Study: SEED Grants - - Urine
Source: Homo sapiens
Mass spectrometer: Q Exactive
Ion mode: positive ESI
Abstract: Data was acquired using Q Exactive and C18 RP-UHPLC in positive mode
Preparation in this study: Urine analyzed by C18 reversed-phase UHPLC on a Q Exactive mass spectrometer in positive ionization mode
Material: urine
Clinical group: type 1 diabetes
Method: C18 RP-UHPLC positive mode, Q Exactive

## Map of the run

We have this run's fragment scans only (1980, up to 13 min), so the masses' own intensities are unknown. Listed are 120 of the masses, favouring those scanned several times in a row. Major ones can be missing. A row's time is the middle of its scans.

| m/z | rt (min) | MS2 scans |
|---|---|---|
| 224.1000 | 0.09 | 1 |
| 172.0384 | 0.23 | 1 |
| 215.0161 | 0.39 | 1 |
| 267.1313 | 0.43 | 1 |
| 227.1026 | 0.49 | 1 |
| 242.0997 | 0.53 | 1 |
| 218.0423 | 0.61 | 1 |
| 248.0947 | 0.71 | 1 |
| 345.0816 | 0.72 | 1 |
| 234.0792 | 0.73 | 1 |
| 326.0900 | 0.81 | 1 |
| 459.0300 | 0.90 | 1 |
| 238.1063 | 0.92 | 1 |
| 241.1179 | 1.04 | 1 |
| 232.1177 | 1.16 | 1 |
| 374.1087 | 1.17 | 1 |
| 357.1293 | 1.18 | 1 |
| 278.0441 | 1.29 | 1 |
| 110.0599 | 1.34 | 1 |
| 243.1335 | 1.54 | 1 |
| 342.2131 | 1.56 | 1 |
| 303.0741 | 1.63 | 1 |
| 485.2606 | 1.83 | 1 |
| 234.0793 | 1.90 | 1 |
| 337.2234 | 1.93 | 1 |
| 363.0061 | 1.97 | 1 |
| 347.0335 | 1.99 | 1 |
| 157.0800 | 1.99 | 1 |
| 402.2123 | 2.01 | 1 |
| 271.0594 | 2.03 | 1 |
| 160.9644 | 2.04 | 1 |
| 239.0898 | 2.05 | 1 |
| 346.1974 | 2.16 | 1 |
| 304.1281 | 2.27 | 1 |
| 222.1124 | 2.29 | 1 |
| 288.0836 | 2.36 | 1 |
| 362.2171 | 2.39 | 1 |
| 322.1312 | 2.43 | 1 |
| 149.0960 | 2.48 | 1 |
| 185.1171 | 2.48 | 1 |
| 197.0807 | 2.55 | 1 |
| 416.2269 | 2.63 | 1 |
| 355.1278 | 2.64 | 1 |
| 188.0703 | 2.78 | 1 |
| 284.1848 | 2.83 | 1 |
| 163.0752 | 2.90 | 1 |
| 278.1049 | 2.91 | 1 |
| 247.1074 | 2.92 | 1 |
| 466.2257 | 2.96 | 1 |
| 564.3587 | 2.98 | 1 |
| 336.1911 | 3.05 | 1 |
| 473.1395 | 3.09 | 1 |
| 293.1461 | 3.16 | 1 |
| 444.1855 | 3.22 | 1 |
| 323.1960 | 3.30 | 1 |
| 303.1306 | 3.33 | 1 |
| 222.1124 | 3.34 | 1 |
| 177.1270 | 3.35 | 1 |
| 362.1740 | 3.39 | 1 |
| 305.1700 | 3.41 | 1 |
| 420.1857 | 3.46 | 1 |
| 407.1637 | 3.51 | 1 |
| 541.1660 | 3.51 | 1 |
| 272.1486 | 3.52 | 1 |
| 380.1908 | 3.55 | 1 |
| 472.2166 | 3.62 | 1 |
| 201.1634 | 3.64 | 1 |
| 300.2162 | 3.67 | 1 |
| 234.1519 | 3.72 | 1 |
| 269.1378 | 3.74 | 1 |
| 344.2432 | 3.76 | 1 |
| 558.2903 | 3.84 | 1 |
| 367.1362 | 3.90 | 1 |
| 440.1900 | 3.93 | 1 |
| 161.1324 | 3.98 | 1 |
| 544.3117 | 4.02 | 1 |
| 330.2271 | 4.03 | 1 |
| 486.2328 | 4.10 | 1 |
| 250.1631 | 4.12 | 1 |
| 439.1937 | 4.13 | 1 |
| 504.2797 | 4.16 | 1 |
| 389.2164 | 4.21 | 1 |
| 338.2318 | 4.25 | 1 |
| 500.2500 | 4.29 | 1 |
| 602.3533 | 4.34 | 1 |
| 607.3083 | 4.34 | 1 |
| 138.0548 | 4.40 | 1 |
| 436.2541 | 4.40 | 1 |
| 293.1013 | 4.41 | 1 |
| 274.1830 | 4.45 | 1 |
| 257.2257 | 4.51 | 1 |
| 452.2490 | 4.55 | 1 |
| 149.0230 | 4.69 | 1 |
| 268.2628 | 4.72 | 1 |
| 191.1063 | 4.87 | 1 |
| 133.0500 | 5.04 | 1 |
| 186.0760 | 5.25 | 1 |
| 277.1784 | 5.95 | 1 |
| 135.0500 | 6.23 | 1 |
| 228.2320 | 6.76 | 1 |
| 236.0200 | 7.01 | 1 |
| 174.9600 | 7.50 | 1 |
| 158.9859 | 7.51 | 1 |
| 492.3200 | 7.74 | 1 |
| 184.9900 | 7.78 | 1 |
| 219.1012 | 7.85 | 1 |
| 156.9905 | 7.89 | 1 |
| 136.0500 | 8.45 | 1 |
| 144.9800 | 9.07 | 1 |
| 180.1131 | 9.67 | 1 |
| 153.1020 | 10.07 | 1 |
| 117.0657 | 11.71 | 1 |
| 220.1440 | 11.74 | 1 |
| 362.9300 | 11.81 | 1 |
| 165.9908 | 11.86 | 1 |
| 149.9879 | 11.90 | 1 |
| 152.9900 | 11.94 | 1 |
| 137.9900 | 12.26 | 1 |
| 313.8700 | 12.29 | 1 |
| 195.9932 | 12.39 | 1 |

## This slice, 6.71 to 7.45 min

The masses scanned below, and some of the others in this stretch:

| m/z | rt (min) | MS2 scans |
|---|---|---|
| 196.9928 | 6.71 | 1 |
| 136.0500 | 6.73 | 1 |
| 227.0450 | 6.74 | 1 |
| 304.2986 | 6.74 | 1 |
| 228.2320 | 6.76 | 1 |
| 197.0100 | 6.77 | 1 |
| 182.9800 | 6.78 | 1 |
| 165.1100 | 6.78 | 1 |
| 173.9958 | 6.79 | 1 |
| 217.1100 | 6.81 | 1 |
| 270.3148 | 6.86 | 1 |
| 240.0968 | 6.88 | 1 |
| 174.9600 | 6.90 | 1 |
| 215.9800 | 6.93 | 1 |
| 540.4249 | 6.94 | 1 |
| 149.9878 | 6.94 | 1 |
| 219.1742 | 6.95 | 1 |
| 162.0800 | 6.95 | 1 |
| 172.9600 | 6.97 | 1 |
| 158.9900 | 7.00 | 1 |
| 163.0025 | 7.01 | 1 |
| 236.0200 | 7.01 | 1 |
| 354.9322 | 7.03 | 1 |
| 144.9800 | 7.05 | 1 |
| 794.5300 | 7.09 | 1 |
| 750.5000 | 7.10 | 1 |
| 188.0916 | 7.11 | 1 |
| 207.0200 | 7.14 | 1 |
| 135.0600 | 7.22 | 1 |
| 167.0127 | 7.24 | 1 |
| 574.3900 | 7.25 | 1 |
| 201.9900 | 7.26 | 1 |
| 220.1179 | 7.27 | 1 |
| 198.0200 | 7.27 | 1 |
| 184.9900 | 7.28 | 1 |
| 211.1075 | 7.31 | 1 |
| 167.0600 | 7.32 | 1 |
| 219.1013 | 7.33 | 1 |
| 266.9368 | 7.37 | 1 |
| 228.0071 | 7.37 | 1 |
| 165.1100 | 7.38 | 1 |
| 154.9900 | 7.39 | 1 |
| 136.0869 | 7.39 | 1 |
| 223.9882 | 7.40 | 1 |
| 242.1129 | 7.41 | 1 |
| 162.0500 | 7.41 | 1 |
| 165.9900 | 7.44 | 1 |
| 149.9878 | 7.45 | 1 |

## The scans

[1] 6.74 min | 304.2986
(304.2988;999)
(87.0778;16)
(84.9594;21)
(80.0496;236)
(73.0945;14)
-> Composition C21H38N+; not identified further.
Peaks:
  m/z 80.0496 C5H6N+
  m/z 304.2988 C21H38N+ (precursor)

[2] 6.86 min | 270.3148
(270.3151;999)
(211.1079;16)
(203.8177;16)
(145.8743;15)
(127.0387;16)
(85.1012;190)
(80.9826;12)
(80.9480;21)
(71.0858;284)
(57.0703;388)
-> Composition C18H40N+; not identified further.
Peaks:
  m/z 57.0703 C4H9+
  m/z 71.0858 C5H11+
  m/z 85.1012 C6H13+
  m/z 270.3151 C18H40N+ (precursor)

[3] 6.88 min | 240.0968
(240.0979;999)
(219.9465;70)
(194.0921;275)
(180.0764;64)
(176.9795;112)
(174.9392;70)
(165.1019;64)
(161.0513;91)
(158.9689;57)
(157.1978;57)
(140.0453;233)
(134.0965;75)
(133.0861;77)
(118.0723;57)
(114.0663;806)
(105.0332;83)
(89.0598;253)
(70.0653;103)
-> Ion formula probably C10H14N3O4+.
Peaks:
  m/z 70.0653 C4H8N+
  m/z 89.0598 C4H9O2+
  m/z 105.0332 C7H5O+
  m/z 114.0663 C4H8N3O+
  m/z 134.0965 C9H12N+
  m/z 140.0453 C5H6N3O2+
  m/z 165.1019 C9H13N2O+ loss of CHNO3
  m/z 180.0764 C8H10N3O2+ loss of C2H4O2
  m/z 194.0921 C9H12N3O2+ loss of CH2O2
  m/z 240.0979 C10H14N3O4+ (precursor)

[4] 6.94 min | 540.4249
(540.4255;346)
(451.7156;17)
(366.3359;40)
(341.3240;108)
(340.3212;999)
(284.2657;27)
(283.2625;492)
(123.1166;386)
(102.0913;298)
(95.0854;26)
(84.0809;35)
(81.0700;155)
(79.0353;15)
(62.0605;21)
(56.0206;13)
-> Composition C31H58NO6+; not identified further. Likely class: Fatty Acyls.
Peaks:
  m/z 81.0700 C6H9+
  m/z 102.0913 C5H12NO+
  m/z 123.1166 C9H15+
  m/z 283.2625 C18H35O2+
  m/z 340.3212 C21H42NO2+
  m/z 366.3359 C23H44NO2+
  m/z 540.4255 C31H58NO6+ (precursor)

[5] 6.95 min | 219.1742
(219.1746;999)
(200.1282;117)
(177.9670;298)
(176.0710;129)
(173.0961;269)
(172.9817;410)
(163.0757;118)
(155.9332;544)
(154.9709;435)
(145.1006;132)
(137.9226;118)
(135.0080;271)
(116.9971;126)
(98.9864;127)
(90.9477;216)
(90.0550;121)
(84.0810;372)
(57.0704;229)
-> By mass alone: 145.1006 C11H13+, 57.0704 C4H9+.

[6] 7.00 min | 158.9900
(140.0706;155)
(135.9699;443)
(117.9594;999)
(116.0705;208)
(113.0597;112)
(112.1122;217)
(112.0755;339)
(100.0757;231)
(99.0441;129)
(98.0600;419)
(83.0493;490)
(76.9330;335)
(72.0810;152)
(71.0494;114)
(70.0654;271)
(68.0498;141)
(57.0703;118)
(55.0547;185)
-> Likely inorganic or metal-containing ion. This scan alone may not settle the call.

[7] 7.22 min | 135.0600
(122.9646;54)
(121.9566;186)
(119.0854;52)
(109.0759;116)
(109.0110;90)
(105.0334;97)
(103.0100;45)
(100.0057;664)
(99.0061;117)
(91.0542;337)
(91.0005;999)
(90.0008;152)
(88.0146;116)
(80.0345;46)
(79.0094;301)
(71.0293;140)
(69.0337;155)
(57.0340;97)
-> By mass alone: 57.0340 C3H5O+.

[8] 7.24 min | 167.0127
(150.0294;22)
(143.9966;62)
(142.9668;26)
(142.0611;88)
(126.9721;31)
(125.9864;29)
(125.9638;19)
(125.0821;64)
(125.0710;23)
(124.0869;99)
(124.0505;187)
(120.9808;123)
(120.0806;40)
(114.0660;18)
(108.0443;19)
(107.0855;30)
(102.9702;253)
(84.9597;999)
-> Probably not a sample metabolite as such: calcium adduct ion, CaC5H7N2O2+. This scan alone may not settle the call.

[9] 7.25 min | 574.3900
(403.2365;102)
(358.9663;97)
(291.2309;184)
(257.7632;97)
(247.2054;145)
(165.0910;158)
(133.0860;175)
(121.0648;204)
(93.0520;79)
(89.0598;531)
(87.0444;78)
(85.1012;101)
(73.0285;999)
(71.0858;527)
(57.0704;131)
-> By mass alone: 133.0860 C6H13O3+, 121.0648 C8H9O+, 89.0598 C4H9O2+, 87.0444 C4H7O2+, 85.1012 C6H13+, 73.0285 C3H5O2+, 71.0858 C5H11+, 57.0704 C4H9+. Possible markers: 133.0860 (polyethylene glycol unit), 89.0598 (polyethylene glycol unit).

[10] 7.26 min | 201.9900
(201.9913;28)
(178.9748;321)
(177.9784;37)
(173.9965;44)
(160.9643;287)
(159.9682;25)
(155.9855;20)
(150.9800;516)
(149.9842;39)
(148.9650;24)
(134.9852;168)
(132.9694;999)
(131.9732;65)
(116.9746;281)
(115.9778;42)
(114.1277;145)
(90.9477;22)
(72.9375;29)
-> Likely inorganic or metal-containing ion.

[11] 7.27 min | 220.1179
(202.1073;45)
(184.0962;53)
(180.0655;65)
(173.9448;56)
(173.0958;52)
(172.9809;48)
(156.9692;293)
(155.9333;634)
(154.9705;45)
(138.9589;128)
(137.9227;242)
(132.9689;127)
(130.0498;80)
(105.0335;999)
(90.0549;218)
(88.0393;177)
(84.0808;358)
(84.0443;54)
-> [M+H]+ of C9H17NO5; best candidate, uncertain: pantothenic acid, CC(C)(CO)C(O)C(=O)NCCC(=O)O.
Candidates for C9H17NO5 [M+H]+, with the chance of each:
  pantothenic acid, CC(C)(CO)C(O)C(=O)NCCC(=O)O 0.62
  something else 0.38
Peaks:
  m/z 84.0443 C4H6NO+
  m/z 84.0808 C5H10N+
  m/z 88.0393 C3H6NO2+
  m/z 90.0549 C3H8NO2+
  m/z 105.0335 C7H5O+
  m/z 130.0498 C5H8NO3+ loss of C4H10O2
  m/z 184.0962 C9H14NO3+ loss of 2 H2O
  m/z 202.1073 C9H16NO4+ loss of H2O

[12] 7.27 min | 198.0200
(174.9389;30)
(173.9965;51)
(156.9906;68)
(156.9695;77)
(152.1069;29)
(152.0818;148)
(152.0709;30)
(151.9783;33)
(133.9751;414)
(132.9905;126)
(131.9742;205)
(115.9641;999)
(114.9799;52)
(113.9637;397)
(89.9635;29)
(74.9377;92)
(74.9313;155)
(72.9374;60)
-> Likely inorganic or metal-containing ion.

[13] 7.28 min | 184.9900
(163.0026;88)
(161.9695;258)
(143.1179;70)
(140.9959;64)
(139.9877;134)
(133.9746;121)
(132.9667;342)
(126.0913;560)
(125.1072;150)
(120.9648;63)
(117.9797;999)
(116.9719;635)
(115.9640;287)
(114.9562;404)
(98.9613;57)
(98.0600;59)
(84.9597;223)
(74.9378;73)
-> Likely inorganic or metal-containing ion.

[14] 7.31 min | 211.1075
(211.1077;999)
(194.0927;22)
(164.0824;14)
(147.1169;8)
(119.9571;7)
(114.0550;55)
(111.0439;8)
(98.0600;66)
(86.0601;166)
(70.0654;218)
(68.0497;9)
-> [M+H]+ of C10H14N2O3; a weak lead is Cyclic-Pro-hyp, O=C1C2CC(O)CN2C(=O)C2CCCN12 or something close to it.
Peaks:
  m/z 68.0497 C4H6N+
  m/z 70.0654 C4H8N+
  m/z 86.0601 C4H8NO+
  m/z 98.0600 C5H8NO+
  m/z 114.0550 C5H8NO2+ loss of C5H7NO
  m/z 211.1077 C10H15N2O3+ (precursor)

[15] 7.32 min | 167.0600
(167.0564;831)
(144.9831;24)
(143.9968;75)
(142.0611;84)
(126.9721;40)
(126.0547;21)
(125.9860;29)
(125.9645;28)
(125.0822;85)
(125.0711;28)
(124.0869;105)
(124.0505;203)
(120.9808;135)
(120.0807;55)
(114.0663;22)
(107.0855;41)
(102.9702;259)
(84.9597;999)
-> Unassigned.

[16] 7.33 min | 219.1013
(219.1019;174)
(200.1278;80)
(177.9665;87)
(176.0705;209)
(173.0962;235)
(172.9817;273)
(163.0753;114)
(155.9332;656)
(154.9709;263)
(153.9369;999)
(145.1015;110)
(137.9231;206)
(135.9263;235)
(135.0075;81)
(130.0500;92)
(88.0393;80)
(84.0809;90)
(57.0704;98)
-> Composition C13H15O3+; not identified further. This scan alone may not settle the call. Much of the strong signal is not assigned to this ion.

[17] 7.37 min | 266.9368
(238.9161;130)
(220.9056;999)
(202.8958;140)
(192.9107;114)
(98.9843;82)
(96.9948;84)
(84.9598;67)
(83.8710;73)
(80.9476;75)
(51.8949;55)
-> Likely inorganic or metal-containing ion.

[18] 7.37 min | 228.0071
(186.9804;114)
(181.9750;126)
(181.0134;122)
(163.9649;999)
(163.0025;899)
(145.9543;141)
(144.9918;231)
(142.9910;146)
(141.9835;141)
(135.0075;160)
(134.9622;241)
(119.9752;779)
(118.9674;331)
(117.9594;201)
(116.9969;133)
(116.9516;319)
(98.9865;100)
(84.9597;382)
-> Likely inorganic or metal-containing ion.

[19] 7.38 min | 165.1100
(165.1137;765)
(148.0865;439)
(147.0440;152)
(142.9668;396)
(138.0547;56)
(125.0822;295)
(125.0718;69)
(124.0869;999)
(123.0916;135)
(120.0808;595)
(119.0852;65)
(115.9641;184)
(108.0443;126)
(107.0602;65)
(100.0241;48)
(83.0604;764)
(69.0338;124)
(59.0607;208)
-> Possibly a dimer of the ion at 83.0604. By mass alone: 83.0604 C4H7N2+, 59.0607 C2H7N2+.

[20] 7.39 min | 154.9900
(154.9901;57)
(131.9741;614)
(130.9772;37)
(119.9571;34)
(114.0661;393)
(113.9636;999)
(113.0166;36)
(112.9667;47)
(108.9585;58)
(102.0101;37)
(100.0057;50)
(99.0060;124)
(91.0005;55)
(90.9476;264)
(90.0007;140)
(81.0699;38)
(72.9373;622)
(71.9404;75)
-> Likely inorganic or metal-containing ion.

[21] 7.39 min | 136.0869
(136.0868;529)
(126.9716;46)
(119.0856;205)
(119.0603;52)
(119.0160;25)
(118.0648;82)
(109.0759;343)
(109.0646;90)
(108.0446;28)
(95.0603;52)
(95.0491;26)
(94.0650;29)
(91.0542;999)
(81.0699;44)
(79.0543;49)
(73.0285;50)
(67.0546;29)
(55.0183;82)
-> Composition C7H10N3+; not identified further.

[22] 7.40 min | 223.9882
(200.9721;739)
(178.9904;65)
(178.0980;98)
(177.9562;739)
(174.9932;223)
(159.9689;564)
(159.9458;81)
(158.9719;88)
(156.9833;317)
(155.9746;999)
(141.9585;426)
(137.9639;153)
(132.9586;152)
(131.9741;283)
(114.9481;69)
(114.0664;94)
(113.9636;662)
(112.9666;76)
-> Likely inorganic or metal-containing ion.

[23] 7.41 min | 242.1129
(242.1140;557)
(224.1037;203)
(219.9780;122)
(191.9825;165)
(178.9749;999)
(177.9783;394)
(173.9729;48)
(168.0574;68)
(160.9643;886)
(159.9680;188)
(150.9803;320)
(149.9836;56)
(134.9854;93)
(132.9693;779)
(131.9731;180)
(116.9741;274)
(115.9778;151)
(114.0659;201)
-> Likely inorganic or metal-containing ion.

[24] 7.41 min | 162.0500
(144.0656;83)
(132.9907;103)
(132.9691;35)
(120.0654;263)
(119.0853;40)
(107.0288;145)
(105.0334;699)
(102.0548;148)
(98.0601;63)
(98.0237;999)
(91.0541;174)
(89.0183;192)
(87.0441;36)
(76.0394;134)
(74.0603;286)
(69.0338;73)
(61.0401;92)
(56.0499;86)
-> By mass alone: 91.0541 C7H7+, 76.0394 C2H6NO2+. Possible markers: 91.0541 (benzyl or tropylium).

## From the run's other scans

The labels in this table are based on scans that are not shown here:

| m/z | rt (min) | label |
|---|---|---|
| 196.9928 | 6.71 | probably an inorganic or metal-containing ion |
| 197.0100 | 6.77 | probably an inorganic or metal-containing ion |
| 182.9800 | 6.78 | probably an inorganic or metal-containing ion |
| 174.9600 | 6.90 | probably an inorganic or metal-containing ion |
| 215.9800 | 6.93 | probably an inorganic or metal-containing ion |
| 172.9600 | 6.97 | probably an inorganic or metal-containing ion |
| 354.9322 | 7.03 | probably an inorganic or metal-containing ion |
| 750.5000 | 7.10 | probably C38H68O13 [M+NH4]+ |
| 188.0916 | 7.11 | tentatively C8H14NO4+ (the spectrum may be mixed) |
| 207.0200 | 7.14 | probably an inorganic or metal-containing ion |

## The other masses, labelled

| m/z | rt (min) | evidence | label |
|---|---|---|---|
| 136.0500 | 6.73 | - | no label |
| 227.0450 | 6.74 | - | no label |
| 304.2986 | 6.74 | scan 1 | C21H38N+ |
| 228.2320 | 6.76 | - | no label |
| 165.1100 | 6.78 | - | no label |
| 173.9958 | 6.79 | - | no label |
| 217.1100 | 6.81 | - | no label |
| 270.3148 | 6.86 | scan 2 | C18H40N+ |
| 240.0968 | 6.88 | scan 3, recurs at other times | tentatively C10H14N3O4+ (perhaps background, or a peak's tail) |
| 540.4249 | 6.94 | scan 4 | C31H58NO6+ |
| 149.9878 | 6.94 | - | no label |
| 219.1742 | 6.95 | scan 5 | no label |
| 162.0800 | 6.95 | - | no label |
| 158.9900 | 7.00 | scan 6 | probably an inorganic or metal-containing ion |
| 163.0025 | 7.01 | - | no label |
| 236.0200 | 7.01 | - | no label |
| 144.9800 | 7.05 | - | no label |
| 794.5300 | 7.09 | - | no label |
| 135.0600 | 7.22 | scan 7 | no label |
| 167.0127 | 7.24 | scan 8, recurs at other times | probably a calcium adduct ion (perhaps background, or a peak's tail) |
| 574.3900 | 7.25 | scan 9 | no label |
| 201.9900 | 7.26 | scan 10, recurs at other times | probably an inorganic or metal-containing ion (perhaps background, or a peak's tail) |
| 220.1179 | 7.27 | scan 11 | tentatively pantothenic acid, C9H17NO5 [M+H]+ |
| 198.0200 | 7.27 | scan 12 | probably an inorganic or metal-containing ion |
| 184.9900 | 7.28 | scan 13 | probably an inorganic or metal-containing ion |
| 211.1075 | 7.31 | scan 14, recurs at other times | tentatively Cyclic-Pro-hyp or an isomer, C10H14N2O3 [M+H]+ (perhaps background, or a peak's tail) |
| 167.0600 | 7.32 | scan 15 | no label |
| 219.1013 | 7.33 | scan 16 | probably C13H15O3+ (the spectrum may be mixed) |
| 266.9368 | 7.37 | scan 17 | probably an inorganic or metal-containing ion |
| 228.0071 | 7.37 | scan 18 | probably an inorganic or metal-containing ion |
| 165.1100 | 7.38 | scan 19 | no label |
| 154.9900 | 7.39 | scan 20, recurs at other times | probably an inorganic or metal-containing ion (perhaps background, or a peak's tail) |
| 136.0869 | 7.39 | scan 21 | probably C7H10N3+ |
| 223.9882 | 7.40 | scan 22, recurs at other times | probably an inorganic or metal-containing ion (perhaps background, or a peak's tail) |
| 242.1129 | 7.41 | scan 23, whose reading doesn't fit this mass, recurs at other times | no label (perhaps background, or a peak's tail) |
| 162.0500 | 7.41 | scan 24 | no label |
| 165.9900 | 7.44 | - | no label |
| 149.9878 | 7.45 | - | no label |